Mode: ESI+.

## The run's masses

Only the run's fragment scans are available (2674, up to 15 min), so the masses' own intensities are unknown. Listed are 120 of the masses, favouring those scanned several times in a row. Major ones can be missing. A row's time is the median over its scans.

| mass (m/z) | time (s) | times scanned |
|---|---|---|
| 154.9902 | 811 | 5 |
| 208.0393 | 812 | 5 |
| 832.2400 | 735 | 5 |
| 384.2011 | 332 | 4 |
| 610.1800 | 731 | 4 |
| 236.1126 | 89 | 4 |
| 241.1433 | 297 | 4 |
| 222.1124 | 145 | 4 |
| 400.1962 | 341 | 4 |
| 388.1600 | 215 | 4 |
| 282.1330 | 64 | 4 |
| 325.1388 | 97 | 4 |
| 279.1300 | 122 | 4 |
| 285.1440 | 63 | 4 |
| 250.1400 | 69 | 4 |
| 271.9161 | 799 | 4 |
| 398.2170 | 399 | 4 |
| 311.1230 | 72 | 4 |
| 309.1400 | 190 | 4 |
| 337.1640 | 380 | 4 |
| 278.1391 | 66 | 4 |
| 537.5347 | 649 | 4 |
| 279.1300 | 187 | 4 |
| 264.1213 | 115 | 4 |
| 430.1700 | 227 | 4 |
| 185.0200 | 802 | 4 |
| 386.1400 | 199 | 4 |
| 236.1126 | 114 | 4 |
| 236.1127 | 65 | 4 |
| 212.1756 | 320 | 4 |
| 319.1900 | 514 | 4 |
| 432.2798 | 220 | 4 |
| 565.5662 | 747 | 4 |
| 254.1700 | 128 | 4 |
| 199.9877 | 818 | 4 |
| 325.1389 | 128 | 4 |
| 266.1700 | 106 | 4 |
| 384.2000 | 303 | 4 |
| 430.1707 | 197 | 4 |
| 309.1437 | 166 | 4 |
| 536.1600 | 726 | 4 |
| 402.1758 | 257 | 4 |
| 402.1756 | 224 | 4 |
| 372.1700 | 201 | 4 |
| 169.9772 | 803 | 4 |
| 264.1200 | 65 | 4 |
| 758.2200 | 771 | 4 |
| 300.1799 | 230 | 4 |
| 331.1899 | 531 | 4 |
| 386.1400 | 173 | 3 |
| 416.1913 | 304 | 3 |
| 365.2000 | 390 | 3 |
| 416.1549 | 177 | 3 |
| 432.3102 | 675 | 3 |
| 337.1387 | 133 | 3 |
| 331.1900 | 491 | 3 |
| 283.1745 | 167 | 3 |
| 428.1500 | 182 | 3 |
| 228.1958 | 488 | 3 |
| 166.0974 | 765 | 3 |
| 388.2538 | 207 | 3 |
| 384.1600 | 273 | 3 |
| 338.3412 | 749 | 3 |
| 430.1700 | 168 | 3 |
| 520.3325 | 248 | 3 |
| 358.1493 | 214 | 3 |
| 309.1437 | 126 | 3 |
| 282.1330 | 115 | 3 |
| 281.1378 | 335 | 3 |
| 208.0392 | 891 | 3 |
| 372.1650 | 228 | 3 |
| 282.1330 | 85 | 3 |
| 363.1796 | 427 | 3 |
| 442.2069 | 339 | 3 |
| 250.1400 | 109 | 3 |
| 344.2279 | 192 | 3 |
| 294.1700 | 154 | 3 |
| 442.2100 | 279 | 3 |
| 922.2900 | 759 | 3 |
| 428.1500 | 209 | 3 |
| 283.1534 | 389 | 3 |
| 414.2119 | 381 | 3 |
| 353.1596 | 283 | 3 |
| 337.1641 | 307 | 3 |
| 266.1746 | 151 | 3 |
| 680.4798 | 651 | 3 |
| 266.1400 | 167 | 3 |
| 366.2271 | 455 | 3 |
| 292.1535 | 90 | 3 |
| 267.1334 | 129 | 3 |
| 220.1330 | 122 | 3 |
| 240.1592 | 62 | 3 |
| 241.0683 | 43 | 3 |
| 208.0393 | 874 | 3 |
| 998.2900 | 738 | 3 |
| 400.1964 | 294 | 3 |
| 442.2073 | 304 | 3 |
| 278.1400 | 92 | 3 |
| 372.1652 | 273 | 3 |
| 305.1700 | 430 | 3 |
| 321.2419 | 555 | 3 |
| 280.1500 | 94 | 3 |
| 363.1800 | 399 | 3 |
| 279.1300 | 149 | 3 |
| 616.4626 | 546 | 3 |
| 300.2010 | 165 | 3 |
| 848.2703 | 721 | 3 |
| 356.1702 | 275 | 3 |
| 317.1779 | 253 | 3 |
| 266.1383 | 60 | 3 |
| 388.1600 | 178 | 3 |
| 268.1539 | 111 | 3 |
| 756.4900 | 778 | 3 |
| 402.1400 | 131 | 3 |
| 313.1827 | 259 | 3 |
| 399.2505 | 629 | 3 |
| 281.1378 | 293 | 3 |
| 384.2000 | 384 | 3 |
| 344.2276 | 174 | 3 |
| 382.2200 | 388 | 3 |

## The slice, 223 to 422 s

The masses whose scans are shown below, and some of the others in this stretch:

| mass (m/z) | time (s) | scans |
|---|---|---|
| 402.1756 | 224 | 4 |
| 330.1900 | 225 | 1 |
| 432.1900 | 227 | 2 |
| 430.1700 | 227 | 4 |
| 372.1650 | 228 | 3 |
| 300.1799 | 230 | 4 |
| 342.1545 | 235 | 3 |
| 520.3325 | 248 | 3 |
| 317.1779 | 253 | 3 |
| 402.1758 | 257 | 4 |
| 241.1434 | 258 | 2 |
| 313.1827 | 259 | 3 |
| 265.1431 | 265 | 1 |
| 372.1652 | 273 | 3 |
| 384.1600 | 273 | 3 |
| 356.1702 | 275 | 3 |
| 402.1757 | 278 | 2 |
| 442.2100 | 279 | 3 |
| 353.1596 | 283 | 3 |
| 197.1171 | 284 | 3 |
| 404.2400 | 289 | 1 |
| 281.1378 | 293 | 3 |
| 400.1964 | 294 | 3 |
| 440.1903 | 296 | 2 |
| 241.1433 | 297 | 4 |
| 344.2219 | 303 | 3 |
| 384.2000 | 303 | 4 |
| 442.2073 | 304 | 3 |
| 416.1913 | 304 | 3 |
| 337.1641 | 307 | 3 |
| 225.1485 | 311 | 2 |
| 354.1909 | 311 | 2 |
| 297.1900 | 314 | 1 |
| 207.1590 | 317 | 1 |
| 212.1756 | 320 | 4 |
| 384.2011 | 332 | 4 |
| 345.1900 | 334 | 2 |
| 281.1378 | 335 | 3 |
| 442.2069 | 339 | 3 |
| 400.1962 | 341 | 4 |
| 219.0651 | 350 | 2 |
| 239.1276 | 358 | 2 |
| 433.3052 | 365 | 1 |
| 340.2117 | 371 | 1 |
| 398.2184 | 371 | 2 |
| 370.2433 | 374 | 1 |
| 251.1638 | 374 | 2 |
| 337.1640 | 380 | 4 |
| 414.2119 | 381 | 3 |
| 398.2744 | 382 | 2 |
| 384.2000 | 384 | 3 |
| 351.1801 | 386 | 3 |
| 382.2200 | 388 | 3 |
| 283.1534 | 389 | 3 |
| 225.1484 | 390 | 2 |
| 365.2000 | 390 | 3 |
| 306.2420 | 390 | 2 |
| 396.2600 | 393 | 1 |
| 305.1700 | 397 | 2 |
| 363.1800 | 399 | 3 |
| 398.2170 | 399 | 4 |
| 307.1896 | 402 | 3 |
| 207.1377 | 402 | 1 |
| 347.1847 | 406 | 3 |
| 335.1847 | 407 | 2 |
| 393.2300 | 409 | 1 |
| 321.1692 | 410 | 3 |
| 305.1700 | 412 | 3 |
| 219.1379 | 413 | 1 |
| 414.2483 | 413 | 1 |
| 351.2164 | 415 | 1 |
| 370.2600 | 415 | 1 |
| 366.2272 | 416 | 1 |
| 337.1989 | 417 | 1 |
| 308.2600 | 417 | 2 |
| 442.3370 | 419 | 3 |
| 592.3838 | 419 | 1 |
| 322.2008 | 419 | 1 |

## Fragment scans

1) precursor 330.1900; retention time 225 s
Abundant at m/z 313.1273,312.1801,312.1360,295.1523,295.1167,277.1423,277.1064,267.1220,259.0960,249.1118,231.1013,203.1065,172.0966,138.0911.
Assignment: Likely calcium adduct ion: CaC11H31N4O3Na+.

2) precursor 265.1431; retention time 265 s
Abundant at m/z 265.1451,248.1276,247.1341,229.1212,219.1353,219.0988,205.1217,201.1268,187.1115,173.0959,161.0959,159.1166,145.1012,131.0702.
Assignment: Neutral losses: 2 H2O to 229.1212, C2H4O2 to 205.1217, CH2O2 + H2O to 201.1268. Small ions: 159.1166 C12H15+, 131.0702 C6H11O3+.

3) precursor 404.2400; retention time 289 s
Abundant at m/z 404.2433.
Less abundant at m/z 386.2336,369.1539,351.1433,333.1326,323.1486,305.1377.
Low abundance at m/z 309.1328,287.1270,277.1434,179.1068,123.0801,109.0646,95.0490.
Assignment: Small ions: 123.0801 C8H11O+, 109.0646 C7H9O+, 95.0490 C6H7O+.

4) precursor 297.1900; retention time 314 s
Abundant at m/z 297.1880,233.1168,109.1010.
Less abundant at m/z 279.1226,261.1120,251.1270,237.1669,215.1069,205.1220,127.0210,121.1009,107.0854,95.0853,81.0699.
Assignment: Small ions: 109.1010 C8H13+, 107.0854 C8H11+, 95.0853 C7H11+, 81.0699 C6H9+.

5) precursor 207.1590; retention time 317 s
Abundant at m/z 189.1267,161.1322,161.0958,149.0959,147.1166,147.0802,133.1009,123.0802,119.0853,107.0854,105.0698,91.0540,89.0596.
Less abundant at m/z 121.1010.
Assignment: Ion formula C10H23O4+; adduct and structure open.

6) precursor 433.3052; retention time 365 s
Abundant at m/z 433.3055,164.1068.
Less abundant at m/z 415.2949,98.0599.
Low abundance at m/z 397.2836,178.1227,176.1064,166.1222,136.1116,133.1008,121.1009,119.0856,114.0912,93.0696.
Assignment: Ion formula C25H41N2O4+; adduct and structure open.
Peak formulas, by exact mass: m/z 433.3055 C25H41N2O4+ precursor; m/z 415.2949 C25H39N2O3+; m/z 397.2836 C25H37N2O2+; m/z 178.1227 C11H16NO+; m/z 176.1064 C11H14NO+; m/z 166.1222 C10H16NO+; m/z 164.1068 C10H14NO+; m/z 136.1116 C9H14N+; m/z 119.0856 C9H11+; m/z 114.0912 C6H12NO+; m/z 98.0599 C5H8NO+; m/z 93.0696 C7H9+

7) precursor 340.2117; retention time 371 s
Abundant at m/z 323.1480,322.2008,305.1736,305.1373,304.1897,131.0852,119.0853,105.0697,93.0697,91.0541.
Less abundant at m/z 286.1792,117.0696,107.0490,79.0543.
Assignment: Ion formula C18H30NO5+; adduct and structure open.
Peak formulas, by exact mass: m/z 322.2008 C18H28NO4+; m/z 305.1736 C18H25O4+; m/z 304.1897 C18H26NO3+; m/z 286.1792 C18H24NO2+; m/z 131.0852 C10H11+; m/z 119.0853 C9H11+; m/z 117.0696 C9H9+; m/z 107.0490 C7H7O+; m/z 105.0697 C8H9+; m/z 93.0697 C7H9+; m/z 91.0541 C7H7+; m/z 79.0543 C6H7+

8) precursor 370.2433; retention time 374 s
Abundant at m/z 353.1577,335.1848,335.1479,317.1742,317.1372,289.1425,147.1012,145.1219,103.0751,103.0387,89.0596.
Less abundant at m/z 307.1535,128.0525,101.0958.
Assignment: Likely formula C16H32O8 ([M+NH4]+, ion C16H36NO8+).
Structure candidates for C16H32O8 [M+NH4]+, most likely first: CCCCOCCOCCOCCOCCOCCOCC(=O)O 0.41; other 0.59
Peak formulas, by exact mass: m/z 147.1012 C7H15O3+; m/z 145.1219 C8H17O2+; m/z 103.0751 C5H11O2+; m/z 103.0387 C4H7O3+; m/z 101.0958 C6H13O+; m/z 89.0596 C4H9O2+

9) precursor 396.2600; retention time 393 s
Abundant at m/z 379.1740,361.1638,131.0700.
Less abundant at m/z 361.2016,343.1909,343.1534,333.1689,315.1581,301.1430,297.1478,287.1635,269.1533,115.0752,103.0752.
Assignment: Tentative composition C18H38NO8+.
Peak formulas, by exact mass: m/z 131.0700 C6H11O3+; m/z 115.0752 C6H11O2+; m/z 103.0752 C5H11O2+

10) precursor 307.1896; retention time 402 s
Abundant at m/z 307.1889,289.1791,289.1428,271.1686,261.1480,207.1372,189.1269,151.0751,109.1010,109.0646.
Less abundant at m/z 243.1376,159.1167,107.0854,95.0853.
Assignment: Ion formula C18H27O4+; adduct and structure open.
Peak formulas, by exact mass: m/z 307.1889 C18H27O4+ precursor; m/z 289.1791 C18H25O3+; m/z 271.1686 C18H23O2+; m/z 261.1480 C16H21O3+; m/z 243.1376 C16H19O2+; m/z 207.1372 C13H19O2+; m/z 189.1269 C13H17O+; m/z 159.1167 C12H15+; m/z 151.0751 C9H11O2+; m/z 109.1010 C8H13+; m/z 109.0646 C7H9O+; m/z 107.0854 C8H11+; m/z 95.0853 C7H11+

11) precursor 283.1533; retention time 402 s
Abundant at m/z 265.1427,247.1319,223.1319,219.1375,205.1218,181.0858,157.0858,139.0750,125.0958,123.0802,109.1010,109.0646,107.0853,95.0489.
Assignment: Ion formula C15H23O5+; adduct and structure open.
Peak formulas, by exact mass: m/z 265.1427 C15H21O4+; m/z 247.1319 C15H19O3+; m/z 223.1319 C13H19O3+; m/z 219.1375 C14H19O2+; m/z 205.1218 C13H17O2+; m/z 181.0858 C10H13O3+; m/z 157.0858 C8H13O3+; m/z 139.0750 C8H11O2+; m/z 125.0958 C8H13O+; m/z 123.0802 C8H11O+; m/z 109.1010 C8H13+; m/z 109.0646 C7H9O+; m/z 107.0853 C8H11+; m/z 95.0489 C6H7O+

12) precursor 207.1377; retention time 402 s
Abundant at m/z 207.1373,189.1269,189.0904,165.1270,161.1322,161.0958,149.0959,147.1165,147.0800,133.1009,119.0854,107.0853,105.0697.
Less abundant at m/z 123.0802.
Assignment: Ion formula C13H19O2+; adduct and structure open.
Peak formulas, by exact mass: m/z 207.1373 C13H19O2+ precursor; m/z 189.1269 C13H17O+; m/z 165.1270 C11H17O+; m/z 161.1322 C12H17+; m/z 161.0958 C11H13O+; m/z 149.0959 C10H13O+; m/z 147.1165 C11H15+; m/z 147.0800 C10H11O+; m/z 123.0802 C8H11O+; m/z 119.0854 C9H11+; m/z 107.0853 C8H11+; m/z 105.0697 C8H9+

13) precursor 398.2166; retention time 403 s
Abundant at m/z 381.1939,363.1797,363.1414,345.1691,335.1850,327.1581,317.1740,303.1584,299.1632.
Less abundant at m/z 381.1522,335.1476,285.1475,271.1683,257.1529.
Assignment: Likely formula C20H28O7 ([M+NH4]+, ion C20H32NO7+).
Peak formulas, by exact mass: m/z 363.1797 C20H27O6+; m/z 345.1691 C20H25O5+; m/z 335.1850 C19H27O5+; m/z 335.1476 C18H23O6+; m/z 327.1581 C20H23O4+; m/z 317.1740 C19H25O4+; m/z 303.1584 C18H23O4+; m/z 299.1632 C19H23O3+; m/z 285.1475 C18H21O3+; m/z 271.1683 C18H23O2+; m/z 257.1529 C17H21O2+

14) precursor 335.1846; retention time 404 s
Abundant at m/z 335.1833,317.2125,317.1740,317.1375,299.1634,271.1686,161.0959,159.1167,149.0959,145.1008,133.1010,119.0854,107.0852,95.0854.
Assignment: Ion formula C19H27O5+; adduct and structure open.
Peak formulas, by exact mass: m/z 335.1833 C19H27O5+ precursor; m/z 317.1740 C19H25O4+; m/z 299.1634 C19H23O3+; m/z 271.1686 C18H23O2+; m/z 161.0959 C11H13O+; m/z 159.1167 C12H15+; m/z 149.0959 C10H13O+; m/z 119.0854 C9H11+; m/z 107.0852 C8H11+; m/z 95.0854 C7H11+

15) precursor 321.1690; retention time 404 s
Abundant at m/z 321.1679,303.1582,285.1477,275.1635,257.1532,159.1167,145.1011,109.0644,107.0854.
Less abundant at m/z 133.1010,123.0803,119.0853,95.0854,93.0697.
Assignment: Likely formula C18H24O5 ([M+H]+, ion C18H25O5+).
Peak formulas, by exact mass: m/z 321.1679 C18H25O5+ precursor; m/z 303.1582 C18H23O4+; m/z 285.1477 C18H21O3+; m/z 275.1635 C17H23O3+; m/z 257.1532 C17H21O2+; m/z 159.1167 C12H15+; m/z 123.0803 C8H11O+; m/z 119.0853 C9H11+; m/z 109.0644 C7H9O+; m/z 107.0854 C8H11+; m/z 95.0854 C7H11+; m/z 93.0697 C7H9+

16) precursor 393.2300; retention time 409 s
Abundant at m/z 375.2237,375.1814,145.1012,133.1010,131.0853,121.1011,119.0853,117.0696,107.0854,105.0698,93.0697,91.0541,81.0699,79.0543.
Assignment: Ranked ion formulas (unconfirmed): C22H34ClN2O2+ 0.12. Small ions: 131.0853 C10H11+, 119.0853 C9H11+, 117.0696 C9H9+, 107.0854 C8H11+, 105.0698 C8H9+, 93.0697 C7H9+, 91.0541 C7H7+, 81.0699 C6H9+, 79.0543 C6H7+. Possible markers: 91.0541 (benzyl or tropylium).

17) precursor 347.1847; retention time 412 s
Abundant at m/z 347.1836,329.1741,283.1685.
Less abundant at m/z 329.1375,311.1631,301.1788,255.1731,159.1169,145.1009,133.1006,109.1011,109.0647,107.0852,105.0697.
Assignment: Ion formula C20H27O5+; adduct and structure open.
Peak formulas, by exact mass: m/z 347.1836 C20H27O5+ precursor; m/z 329.1741 C20H25O4+; m/z 311.1631 C20H23O3+; m/z 301.1788 C19H25O3+; m/z 283.1685 C19H23O2+; m/z 255.1731 C18H23O+; m/z 159.1169 C12H15+; m/z 109.1011 C8H13+; m/z 109.0647 C7H9O+; m/z 107.0852 C8H11+; m/z 105.0697 C8H9+

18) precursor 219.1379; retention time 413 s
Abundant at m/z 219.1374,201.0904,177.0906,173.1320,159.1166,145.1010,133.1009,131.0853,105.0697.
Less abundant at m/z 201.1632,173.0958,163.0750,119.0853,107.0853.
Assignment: Ion formula C14H19O2+; adduct and structure open.
Peak formulas, by exact mass: m/z 219.1374 C14H19O2+ precursor; m/z 177.0906 C11H13O2+; m/z 173.1320 C13H17+; m/z 173.0958 C12H13O+; m/z 163.0750 C10H11O2+; m/z 159.1166 C12H15+; m/z 131.0853 C10H11+; m/z 119.0853 C9H11+; m/z 107.0853 C8H11+; m/z 105.0697 C8H9+

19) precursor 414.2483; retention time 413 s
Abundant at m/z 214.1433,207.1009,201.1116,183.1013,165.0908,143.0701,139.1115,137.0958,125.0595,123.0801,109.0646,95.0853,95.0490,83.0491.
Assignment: Likely formula C21H35NO7 ([M+H]+, ion C21H36NO7+).
Peak formulas, by exact mass: m/z 214.1433 C11H20NO3+; m/z 207.1009 C12H15O3+; m/z 201.1116 C10H17O4+; m/z 183.1013 C10H15O3+; m/z 165.0908 C10H13O2+; m/z 143.0701 C7H11O3+; m/z 139.1115 C9H15O+; m/z 137.0958 C9H13O+; m/z 125.0595 C7H9O2+; m/z 123.0801 C8H11O+; m/z 109.0646 C7H9O+; m/z 95.0853 C7H11+; m/z 95.0490 C6H7O+; m/z 83.0491 C5H7O+

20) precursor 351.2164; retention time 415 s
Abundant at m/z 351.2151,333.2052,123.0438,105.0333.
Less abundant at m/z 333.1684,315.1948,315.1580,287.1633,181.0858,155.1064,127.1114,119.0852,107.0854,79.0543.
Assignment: Ion formula C20H31O5+; adduct and structure open.
Peak formulas, by exact mass: m/z 351.2151 C20H31O5+ precursor; m/z 333.2052 C20H29O4+; m/z 315.1948 C20H27O3+; m/z 287.1633 C18H23O3+; m/z 181.0858 C10H13O3+; m/z 155.1064 C9H15O2+; m/z 127.1114 C8H15O+; m/z 123.0438 C7H7O2+; m/z 119.0852 C9H11+; m/z 107.0854 C8H11+; m/z 105.0333 C7H5O+; m/z 79.0543 C6H7+

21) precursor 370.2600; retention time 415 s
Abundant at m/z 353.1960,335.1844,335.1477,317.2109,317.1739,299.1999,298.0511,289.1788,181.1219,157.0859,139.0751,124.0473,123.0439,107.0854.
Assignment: Likely formula C20H32O5 ([M+NH4]+, ion C20H36NO5+).
Peak formulas, by exact mass: m/z 317.2109 C20H29O3+; m/z 299.1999 C20H27O2+; m/z 289.1788 C18H25O3+; m/z 181.1219 C11H17O2+; m/z 157.0859 C8H13O3+; m/z 139.0751 C8H11O2+; m/z 123.0439 C7H7O2+; m/z 107.0854 C8H11+

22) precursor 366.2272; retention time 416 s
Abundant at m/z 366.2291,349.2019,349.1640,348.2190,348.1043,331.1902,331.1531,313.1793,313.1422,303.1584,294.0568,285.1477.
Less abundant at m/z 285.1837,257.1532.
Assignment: Neutral losses: H2O + NH3 to 331.1902.

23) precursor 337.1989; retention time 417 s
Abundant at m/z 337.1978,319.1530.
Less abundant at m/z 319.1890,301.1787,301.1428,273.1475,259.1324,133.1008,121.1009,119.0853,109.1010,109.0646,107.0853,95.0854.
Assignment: Neutral losses: H2O to 319.1890. Small ions: 119.0853 C9H11+, 109.1010 C8H13+, 109.0646 C7H9O+, 107.0853 C8H11+, 95.0854 C7H11+.

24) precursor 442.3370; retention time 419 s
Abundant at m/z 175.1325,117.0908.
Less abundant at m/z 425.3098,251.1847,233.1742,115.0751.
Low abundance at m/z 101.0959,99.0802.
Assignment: Likely PPG (7), CC(O)COC(C)COC(C)COC(C)COC(C)COC(C)COC(C)CO (C21H44O8, [M+NH4]+). Likely class: Organooxygen compounds.
Structure candidates for C21H44O8 [M+NH4]+, most likely first: PPG (7), CC(O)COC(C)COC(C)COC(C)COC(C)COC(C)COC(C)CO 0.76; CC(O)COCC(C)OCC(C)OCC(C)OCC(C)OCC(C)OCC(C)O 0.04; other 0.20
Peak formulas, by exact mass: m/z 425.3098 C21H45O8+; m/z 251.1847 C12H27O5+; m/z 233.1742 C12H25O4+; m/z 175.1325 C9H19O3+; m/z 117.0908 C6H13O2+; m/z 115.0751 C6H11O2+; m/z 99.0802 C6H11O+

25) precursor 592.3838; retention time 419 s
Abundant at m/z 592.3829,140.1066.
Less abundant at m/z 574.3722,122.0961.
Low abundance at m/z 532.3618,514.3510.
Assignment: Ion formula C33H54NO8+; adduct and structure open.
Peak formulas, by exact mass: m/z 592.3829 C33H54NO8+ precursor; m/z 574.3722 C33H52NO7+; m/z 532.3618 C31H50NO6+; m/z 140.1066 C8H14NO+; m/z 122.0961 C8H12N+

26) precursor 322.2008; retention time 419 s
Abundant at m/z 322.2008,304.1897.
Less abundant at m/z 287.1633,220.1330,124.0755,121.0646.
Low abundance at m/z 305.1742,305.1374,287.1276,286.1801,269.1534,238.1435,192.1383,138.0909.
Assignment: Ion formula C18H28NO4+; adduct and structure open.
Peak formulas, by exact mass: m/z 322.2008 C18H28NO4+ precursor; m/z 305.1742 C18H25O4+; m/z 304.1897 C18H26NO3+; m/z 287.1633 C18H23O3+; m/z 286.1801 C18H24NO2+; m/z 269.1534 C18H21O2+; m/z 238.1435 C13H20NO3+; m/z 220.1330 C13H18NO2+; m/z 192.1383 C12H18NO+; m/z 138.0909 C8H12NO+; m/z 124.0755 C7H10NO+; m/z 121.0646 C8H9O+

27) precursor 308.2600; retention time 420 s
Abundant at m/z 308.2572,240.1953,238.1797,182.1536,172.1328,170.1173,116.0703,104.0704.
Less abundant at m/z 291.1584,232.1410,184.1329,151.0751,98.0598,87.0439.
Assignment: Tentative composition C19H34NO2+.
Peak formulas, by exact mass: m/z 308.2572 C19H34NO2+ precursor; m/z 240.1953 C14H26NO2+; m/z 238.1797 C14H24NO2+; m/z 184.1329 C10H18NO2+; m/z 182.1536 C11H20NO+; m/z 172.1328 C9H18NO2+; m/z 170.1173 C9H16NO2+; m/z 151.0751 C9H11O2+; m/z 116.0703 C5H10NO2+; m/z 104.0704 C4H10NO2+; m/z 98.0598 C5H8NO+; m/z 87.0439 C4H7O2+

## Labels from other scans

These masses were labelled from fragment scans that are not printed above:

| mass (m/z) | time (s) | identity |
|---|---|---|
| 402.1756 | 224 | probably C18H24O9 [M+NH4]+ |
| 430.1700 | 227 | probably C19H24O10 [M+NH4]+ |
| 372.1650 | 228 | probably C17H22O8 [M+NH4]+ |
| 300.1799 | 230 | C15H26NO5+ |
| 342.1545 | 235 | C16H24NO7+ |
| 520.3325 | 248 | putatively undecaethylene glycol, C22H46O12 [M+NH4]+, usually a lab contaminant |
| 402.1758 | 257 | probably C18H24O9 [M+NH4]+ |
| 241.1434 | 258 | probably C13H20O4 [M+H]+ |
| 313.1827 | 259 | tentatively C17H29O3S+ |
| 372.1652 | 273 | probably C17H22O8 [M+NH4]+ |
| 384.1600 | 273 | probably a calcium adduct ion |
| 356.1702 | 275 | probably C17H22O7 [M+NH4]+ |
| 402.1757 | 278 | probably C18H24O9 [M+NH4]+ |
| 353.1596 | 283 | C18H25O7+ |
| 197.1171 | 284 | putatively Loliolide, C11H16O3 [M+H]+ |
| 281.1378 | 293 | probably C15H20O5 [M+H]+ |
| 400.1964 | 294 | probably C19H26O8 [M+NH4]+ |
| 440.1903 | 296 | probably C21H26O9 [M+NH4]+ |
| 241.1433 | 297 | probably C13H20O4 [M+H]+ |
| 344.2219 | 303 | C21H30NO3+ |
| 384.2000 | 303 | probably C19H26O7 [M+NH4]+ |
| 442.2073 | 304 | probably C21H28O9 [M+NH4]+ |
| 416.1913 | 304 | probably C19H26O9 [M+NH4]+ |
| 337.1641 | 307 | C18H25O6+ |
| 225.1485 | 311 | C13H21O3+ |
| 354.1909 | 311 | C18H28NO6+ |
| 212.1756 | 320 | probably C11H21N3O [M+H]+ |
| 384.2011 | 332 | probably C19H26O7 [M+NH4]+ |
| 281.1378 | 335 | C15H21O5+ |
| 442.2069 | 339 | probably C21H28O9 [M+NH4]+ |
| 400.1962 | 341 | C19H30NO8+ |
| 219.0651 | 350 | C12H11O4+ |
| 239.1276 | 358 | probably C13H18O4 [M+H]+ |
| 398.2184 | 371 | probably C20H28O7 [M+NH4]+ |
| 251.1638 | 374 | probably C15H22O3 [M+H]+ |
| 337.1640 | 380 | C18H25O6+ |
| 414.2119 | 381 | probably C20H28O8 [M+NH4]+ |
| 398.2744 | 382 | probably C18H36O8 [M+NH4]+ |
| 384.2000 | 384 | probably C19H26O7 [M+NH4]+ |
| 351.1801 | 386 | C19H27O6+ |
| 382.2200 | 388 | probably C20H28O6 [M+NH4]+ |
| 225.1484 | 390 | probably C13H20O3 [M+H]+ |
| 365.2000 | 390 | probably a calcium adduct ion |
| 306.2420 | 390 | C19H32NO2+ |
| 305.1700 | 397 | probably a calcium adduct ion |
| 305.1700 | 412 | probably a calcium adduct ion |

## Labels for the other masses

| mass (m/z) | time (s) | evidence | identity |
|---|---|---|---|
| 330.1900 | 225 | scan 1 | probably a calcium adduct ion |
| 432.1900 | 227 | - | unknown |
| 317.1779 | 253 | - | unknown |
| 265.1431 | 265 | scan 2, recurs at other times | unknown (perhaps background, or a peak's tail) |
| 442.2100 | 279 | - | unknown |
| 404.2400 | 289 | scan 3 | unknown |
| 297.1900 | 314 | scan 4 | unknown |
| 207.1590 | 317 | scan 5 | probably C10H23O4+ |
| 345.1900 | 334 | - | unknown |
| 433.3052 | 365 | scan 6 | C25H41N2O4+ |
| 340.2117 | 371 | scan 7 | C18H30NO5+ |
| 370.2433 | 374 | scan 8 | probably C16H32O8 [M+NH4]+ |
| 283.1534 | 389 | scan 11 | C15H23O5+ |
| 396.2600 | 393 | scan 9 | tentatively C18H38NO8+ |
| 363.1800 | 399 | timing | probably [M+H-H2O]+ of the molecule that gives 398.2170 (C20H28O7) |
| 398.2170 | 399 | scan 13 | probably C20H28O7 [M+NH4]+ |
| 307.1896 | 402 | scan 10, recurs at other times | C18H27O4+ (perhaps background, or a peak's tail) |
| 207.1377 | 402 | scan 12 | C13H19O2+ |
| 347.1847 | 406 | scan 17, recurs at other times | C20H27O5+ (perhaps background, or a peak's tail) |
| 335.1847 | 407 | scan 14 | C19H27O5+ |
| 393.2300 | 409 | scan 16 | unknown |
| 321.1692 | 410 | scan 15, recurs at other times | probably C18H24O5 [M+H]+ (perhaps background, or a peak's tail) |
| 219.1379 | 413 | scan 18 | C14H19O2+ |
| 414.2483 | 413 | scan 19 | probably C21H35NO7 [M+H]+ |
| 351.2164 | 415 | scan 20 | C20H31O5+ |
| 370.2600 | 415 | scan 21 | probably C20H32O5 [M+NH4]+ |
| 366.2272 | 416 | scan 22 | unknown |
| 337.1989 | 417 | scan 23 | unknown |
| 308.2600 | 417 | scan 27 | tentatively C19H34NO2+ |
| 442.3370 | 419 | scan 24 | likely PPG (7), C21H44O8 [M+NH4]+, usually a lab contaminant |
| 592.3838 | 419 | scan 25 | C33H54NO8+ |
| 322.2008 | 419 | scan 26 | C18H28NO4+ |

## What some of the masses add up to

- At 399 s, 2 masses probably come from one molecule, C20H28O7: 398.2170 [M+NH4]+ and 363.1800 [M+H-H2O]+.